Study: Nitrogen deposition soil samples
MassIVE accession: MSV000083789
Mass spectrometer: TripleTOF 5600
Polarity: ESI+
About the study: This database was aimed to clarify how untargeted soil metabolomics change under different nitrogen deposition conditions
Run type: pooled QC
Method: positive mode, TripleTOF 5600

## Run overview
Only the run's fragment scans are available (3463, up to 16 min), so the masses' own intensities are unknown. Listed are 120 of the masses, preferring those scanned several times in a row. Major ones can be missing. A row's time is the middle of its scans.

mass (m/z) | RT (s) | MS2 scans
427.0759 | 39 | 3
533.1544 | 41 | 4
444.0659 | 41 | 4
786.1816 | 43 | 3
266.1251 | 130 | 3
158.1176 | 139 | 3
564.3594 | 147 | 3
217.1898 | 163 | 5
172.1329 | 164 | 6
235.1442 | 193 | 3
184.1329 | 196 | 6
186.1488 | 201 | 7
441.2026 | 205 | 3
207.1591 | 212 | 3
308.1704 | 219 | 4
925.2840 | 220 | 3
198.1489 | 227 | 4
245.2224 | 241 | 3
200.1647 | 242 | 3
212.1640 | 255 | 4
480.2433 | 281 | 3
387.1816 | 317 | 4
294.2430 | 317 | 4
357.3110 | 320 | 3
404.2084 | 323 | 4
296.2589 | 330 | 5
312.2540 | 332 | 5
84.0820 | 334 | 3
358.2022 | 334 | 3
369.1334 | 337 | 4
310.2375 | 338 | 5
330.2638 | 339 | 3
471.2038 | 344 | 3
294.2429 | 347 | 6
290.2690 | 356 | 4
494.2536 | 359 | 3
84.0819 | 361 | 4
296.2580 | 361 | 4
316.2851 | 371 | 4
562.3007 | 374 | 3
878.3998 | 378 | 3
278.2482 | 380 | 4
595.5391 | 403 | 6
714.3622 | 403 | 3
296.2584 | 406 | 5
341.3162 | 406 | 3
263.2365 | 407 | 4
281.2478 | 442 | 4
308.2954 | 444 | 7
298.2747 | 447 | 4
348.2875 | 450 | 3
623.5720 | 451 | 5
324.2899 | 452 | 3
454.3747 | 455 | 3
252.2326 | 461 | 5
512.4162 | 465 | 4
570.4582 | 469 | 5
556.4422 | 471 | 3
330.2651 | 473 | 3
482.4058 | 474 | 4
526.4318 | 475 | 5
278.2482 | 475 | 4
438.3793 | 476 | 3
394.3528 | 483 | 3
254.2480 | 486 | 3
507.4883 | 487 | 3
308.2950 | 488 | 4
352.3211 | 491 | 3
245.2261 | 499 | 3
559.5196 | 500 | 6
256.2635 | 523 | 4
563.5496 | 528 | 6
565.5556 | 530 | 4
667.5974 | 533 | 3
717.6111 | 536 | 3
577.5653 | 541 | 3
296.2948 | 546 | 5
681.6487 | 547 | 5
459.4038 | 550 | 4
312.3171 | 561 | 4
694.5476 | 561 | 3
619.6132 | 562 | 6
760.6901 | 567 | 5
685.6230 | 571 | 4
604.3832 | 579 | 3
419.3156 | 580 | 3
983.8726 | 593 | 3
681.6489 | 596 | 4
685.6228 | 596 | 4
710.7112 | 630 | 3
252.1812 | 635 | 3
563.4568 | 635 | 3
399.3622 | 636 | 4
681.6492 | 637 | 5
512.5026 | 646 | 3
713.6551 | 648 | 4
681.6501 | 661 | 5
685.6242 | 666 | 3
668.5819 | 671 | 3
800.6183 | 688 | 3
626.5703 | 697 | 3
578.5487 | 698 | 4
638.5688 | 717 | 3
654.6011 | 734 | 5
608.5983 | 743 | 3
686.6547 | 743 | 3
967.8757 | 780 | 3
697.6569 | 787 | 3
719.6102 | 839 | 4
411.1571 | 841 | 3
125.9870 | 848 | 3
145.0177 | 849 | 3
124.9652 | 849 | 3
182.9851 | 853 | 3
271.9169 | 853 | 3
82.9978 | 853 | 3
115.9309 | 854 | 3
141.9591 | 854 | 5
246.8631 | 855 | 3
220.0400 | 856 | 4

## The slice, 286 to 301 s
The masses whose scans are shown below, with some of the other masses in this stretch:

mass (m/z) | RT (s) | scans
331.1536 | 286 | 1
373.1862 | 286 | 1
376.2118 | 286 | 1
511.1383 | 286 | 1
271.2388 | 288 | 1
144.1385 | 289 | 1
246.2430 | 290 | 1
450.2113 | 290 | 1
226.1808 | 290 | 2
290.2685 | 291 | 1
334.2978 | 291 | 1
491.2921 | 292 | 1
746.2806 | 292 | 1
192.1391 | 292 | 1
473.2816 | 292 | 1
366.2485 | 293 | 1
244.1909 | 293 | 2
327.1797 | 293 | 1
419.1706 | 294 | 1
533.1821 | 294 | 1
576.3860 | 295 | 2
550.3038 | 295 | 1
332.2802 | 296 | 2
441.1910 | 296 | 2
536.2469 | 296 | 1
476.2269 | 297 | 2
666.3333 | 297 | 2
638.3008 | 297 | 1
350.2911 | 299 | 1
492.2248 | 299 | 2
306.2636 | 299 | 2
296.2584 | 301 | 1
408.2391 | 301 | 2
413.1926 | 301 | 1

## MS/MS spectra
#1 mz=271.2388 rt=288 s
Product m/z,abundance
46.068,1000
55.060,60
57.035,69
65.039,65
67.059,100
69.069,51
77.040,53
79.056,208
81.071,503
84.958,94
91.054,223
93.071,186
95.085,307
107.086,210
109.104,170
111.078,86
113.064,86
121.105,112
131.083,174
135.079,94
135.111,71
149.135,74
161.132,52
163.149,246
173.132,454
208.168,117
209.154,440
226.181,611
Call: Neutral losses: C2H7N to 226.181. Fragments with one fitting formula: 163.149 C12H19+, 107.086 C8H11+, 95.085 C7H11+, 93.071 C7H9+, 81.071 C6H9+, 69.069 C5H9+, 65.039 C5H5+.

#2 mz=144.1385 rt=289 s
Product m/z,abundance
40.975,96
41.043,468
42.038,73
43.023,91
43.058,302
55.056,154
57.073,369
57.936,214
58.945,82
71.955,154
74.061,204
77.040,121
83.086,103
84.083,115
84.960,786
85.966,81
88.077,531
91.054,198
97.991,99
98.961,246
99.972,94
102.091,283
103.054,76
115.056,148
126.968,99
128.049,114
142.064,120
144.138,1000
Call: The ion is C8H18NO+. Some main peaks are unassigned, so the spectrum may be mixed.

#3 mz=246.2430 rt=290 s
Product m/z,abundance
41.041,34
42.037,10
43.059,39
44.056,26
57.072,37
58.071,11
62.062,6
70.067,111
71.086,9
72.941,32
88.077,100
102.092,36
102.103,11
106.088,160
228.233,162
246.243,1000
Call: The ion is C14H32NO2+. A better scan would help confirm this.

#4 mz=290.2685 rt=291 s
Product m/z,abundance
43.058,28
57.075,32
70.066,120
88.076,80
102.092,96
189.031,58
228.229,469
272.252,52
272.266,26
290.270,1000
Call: The ion is C16H36NO3+. A better scan would help confirm this.

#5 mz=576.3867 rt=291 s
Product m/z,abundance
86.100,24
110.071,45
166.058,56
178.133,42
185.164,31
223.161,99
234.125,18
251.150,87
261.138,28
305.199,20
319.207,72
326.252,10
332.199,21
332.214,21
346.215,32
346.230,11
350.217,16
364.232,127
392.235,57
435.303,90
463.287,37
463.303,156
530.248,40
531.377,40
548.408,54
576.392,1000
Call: Best ion formula, uncertain: C29H50N7O5+.
Peak assignments:
576.392 = precursor
463.303 = C23H39N6O4+ (loss of C6H11NO)
346.215 = C19H28N3O3+
332.199 = C18H26N3O3+
326.252 = C11H32N7O4+
319.207 = C12H27N6O4+
261.138 = C18H17N2+
251.150 = C12H19N4O2+
234.125 = C12H16N3O2+
178.133 = C10H16N3+
110.071 = C5H8N3+

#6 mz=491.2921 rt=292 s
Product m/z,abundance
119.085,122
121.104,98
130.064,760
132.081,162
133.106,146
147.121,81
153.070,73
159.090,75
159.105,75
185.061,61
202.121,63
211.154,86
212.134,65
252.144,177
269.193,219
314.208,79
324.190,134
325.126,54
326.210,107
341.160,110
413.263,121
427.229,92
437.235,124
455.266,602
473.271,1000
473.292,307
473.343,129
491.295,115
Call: The ion is C30H39N2O4+. A better scan would help confirm this.

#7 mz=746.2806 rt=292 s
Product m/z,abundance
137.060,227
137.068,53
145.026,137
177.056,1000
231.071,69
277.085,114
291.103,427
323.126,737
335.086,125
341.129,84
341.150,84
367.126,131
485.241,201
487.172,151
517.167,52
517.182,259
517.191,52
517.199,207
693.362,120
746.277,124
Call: The ion is C40H44NO13+.
Peak assignments:
746.277 = precursor
517.199 = C34H29O5+
517.191 = C23H33O13+
517.167 = C26H29O11+
487.172 = C29H27O7+
323.126 = C20H19O4+
291.103 = C19H15O3+
277.085 = C18H13O3+
231.071 = C6H15O9+
177.056 = C10H9O3+
137.060 = C8H9O2+

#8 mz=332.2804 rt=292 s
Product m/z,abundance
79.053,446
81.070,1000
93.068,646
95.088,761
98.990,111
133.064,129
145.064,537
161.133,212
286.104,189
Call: The ion is C18H38NO4+. A better scan would help confirm this.

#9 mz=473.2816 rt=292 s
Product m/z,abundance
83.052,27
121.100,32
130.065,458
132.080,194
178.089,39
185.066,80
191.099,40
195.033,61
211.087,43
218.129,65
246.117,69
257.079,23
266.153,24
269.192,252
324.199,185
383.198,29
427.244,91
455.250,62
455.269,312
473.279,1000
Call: Tentatively cortistatin A, CN(C)C1CC23CCC4(O2)C(=CCC2(C)C(c5ccc6ccncc6c5)CCC42)C=C3C(O)C1O (C30H36N2O3, [M+H]+). A better scan would help confirm this.
Peak assignments:
473.279 = precursor
455.269 = C30H35N2O2+ (loss of H2O)
383.198 = C27H27O2+ (loss of C3H10N2O)
324.199 = C21H26NO2+ (loss of C9H11NO)
269.192 = C19H25O+
266.153 = C18H20NO+
211.087 = C13H11N2O+
132.080 = C9H10N+
130.065 = C9H8N+
121.100 = C9H13+
Structure candidates for C30H36N2O3 [M+H]+, most likely first:
cortistatin A, CN(C)C1CC23CCC4(O2)C(=CCC2(C)C(c5ccc6ccncc6c5)CCC42)C=C3C(O)C1O 62%
not listed 38%

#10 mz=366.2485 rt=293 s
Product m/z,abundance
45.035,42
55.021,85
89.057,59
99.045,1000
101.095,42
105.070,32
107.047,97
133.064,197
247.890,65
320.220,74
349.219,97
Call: Tentatively C=CC(=O)OCCOCCOCCOCCOCCOCCCC (C17H32O7, [M+NH4]+).
Peak assignments:
133.064 = C9H9O+
101.095 = C6H13O+
99.045 = C5H7O2+
Structure candidates for C17H32O7 [M+NH4]+, most likely first:
C=CC(=O)OCCOCCOCCOCCOCCOCCCC 60%
not listed 40%

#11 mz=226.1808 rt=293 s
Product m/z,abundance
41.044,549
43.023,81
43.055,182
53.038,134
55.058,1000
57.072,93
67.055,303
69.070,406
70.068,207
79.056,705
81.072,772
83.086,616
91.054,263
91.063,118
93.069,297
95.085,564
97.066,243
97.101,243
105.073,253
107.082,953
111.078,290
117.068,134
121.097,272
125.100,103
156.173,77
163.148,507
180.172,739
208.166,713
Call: The ion is C13H24NO2+. A better scan would help confirm this.

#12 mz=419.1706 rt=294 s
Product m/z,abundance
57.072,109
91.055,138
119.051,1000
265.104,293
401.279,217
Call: Best ion formula, uncertain: C22H27O8+. Another ion of the same compound would help confirm this. Some main peaks are unassigned, so the spectrum may be mixed.

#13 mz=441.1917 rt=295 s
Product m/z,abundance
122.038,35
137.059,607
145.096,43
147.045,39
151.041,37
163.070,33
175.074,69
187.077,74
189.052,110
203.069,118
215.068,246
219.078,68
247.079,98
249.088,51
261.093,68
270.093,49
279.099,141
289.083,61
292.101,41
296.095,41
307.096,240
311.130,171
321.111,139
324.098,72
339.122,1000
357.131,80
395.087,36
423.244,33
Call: Likely COc1cc(C2Oc3c(OC)cc(C=CC=O)cc3C2COC(=O)CC(C)C)ccc1O (C25H28O7, [M+H]+).
Peak assignments:
357.131 = C20H21O6+ (loss of C5H8O)
339.122 = C20H19O5+ (loss of C5H10O2)
321.111 = C20H17O4+ (loss of C5H12O3)
311.130 = C19H19O4+ (loss of C6H10O3)
307.096 = C19H15O4+ (loss of C6H14O3)
261.093 = C18H13O2+ (loss of C7H16O5)
203.069 = C12H11O3+
187.077 = C12H11O2+
175.074 = C11H11O2+
137.059 = C8H9O2+
Structure candidates for C25H28O7 [M+H]+, most likely first:
COc1cc(C2Oc3c(OC)cc(C=CC=O)cc3C2COC(=O)CC(C)C)ccc1O 70%
not listed 30%

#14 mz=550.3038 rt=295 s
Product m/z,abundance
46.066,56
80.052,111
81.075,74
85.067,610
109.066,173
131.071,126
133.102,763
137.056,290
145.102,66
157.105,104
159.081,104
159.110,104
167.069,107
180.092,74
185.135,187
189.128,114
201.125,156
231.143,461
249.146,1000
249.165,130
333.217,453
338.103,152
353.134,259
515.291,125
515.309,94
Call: Best ion formula, uncertain: C29H44NO9+.

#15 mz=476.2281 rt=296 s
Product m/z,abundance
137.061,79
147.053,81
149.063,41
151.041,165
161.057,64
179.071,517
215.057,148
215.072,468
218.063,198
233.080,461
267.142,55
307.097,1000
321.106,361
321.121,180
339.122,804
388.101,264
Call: Best ion formula, uncertain: C25H34NO8+. Some main peaks are unassigned, so the spectrum may be mixed.

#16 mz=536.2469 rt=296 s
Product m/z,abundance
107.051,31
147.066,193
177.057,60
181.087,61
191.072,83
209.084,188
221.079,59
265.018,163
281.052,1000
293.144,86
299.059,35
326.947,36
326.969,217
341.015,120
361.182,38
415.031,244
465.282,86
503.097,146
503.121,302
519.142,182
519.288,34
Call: Reads as siloxane background ion.

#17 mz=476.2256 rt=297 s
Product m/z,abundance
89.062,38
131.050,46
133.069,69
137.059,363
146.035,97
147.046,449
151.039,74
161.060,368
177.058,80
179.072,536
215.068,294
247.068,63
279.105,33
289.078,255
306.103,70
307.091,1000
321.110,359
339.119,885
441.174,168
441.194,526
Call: Best ion formula, uncertain: C23H35NNaO8+. Another ion of the same compound would help confirm this.
Peak assignments:
321.110 = C20H17O4+
215.068 = C11H12NaO3+
179.072 = C10H11O3+
161.060 = C10H9O2+
151.039 = C8H7O3+
147.046 = C9H7O2+
137.059 = C8H9O2+
131.050 = C9H7O+

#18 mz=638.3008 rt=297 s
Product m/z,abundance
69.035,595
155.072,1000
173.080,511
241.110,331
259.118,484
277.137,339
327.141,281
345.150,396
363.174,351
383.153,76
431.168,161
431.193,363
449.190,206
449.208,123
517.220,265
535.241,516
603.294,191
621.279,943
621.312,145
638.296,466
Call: The ion is C28H48NO15+. A better scan would help confirm this.
Peak assignments:
638.296 = precursor
621.279 = C28H45O15+ (loss of NH3)
535.241 = C24H39O13+ (loss of C4H9NO2)
431.193 = C20H31O10+
383.153 = C15H27O11+
345.150 = C23H21O3+
327.141 = C23H19O2+
259.118 = C12H19O6+
173.080 = C8H13O4+

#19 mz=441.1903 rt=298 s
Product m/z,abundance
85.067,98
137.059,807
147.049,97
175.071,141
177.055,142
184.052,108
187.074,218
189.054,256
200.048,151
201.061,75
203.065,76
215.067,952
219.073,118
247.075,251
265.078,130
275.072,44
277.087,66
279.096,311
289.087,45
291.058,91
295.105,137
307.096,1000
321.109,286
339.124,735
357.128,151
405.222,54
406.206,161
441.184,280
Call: [M+H]+ of C25H28O7; a weak lead is COc1cc(C2Oc3c(OC)cc(C=CC=O)cc3C2COC(=O)CC(C)C)ccc1O or something close to it.
Peak assignments:
339.124 = C20H19O5+ (loss of C5H10O2)
307.096 = C19H15O4+ (loss of C6H14O3)
277.087 = C18H13O3+ (loss of C7H16O4)
247.075 = C17H11O2+ (loss of C8H18O5)
189.054 = C11H9O3+
187.074 = C12H11O2+
177.055 = C10H9O3+
137.059 = C8H9O2+
Structure candidates for C25H28O7 [M+H]+, most likely first:
COc1cc(C2Oc3c(OC)cc(C=CC=O)cc3C2COC(=O)CC(C)C)ccc1O 43%
not listed 57%

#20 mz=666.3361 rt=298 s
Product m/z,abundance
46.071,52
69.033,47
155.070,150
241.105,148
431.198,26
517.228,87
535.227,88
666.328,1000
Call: Candidate ion formulas, none certain: C30H52NO15+, score 0.13.

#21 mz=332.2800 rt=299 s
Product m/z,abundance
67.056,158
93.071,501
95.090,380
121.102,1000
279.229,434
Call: Best ion formula, uncertain: C18H38NO4+.
Peak assignments:
121.102 = C9H13+
93.071 = C7H9+

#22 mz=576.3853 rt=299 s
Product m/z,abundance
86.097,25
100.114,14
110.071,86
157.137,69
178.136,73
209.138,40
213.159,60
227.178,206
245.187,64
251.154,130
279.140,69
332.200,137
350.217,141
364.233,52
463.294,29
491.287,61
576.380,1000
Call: Fragments with one fitting formula: 86.097 C5H12N+. Candidate ion formulas, none certain: C28H54N3O9+, score 0.11.

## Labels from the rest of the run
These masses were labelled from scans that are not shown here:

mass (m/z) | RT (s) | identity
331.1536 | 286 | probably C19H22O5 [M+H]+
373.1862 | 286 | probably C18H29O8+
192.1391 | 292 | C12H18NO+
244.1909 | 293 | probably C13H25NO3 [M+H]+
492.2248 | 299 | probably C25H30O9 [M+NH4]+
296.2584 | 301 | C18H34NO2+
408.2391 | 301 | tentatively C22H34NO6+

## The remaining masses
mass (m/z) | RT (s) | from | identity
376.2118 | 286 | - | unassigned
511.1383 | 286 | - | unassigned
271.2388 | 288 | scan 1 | unassigned
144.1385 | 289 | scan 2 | probably C8H18NO+ (the spectrum may be mixed)
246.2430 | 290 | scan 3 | probably C14H32NO2+
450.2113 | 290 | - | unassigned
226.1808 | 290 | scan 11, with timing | probably [M+H-H2O]+ of the molecule that gives 244.1909 (C13H25NO3)
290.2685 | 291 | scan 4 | probably C16H36NO3+
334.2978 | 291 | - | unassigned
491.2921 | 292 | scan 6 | probably C30H39N2O4+
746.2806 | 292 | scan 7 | C40H44NO13+
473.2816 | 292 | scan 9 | tentatively cortistatin A, C30H36N2O3 [M+H]+
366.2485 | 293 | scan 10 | tentatively C=CC(=O)OCCOCCOCCOCCOCCOCCCC, C17H32O7 [M+NH4]+, usually a lab contaminant
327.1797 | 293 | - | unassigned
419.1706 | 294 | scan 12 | tentatively C22H27O8+ (the spectrum may be mixed)
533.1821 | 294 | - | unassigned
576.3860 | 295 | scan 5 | tentatively C29H50N7O5+
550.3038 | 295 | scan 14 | tentatively C29H44NO9+
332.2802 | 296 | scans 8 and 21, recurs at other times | probably C18H38NO4+ (perhaps background, or a peak's tail)
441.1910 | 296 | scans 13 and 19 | likely COc1cc(C2Oc3c(OC)cc(C=CC=O)cc3C2COC(=O)CC(C)C)ccc1O, C25H28O7 [M+H]+
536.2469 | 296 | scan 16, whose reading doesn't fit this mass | unassigned
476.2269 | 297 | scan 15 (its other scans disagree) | tentatively C25H34NO8+ (the spectrum may be mixed)
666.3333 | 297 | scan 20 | unassigned
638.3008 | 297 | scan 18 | probably C28H48NO15+
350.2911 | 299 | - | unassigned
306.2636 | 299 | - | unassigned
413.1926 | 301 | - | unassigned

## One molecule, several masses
- At 293 s, 2 masses probably come from one molecule, C13H25NO3: 244.1909 [M+H]+ and 226.1808 [M+H-H2O]+.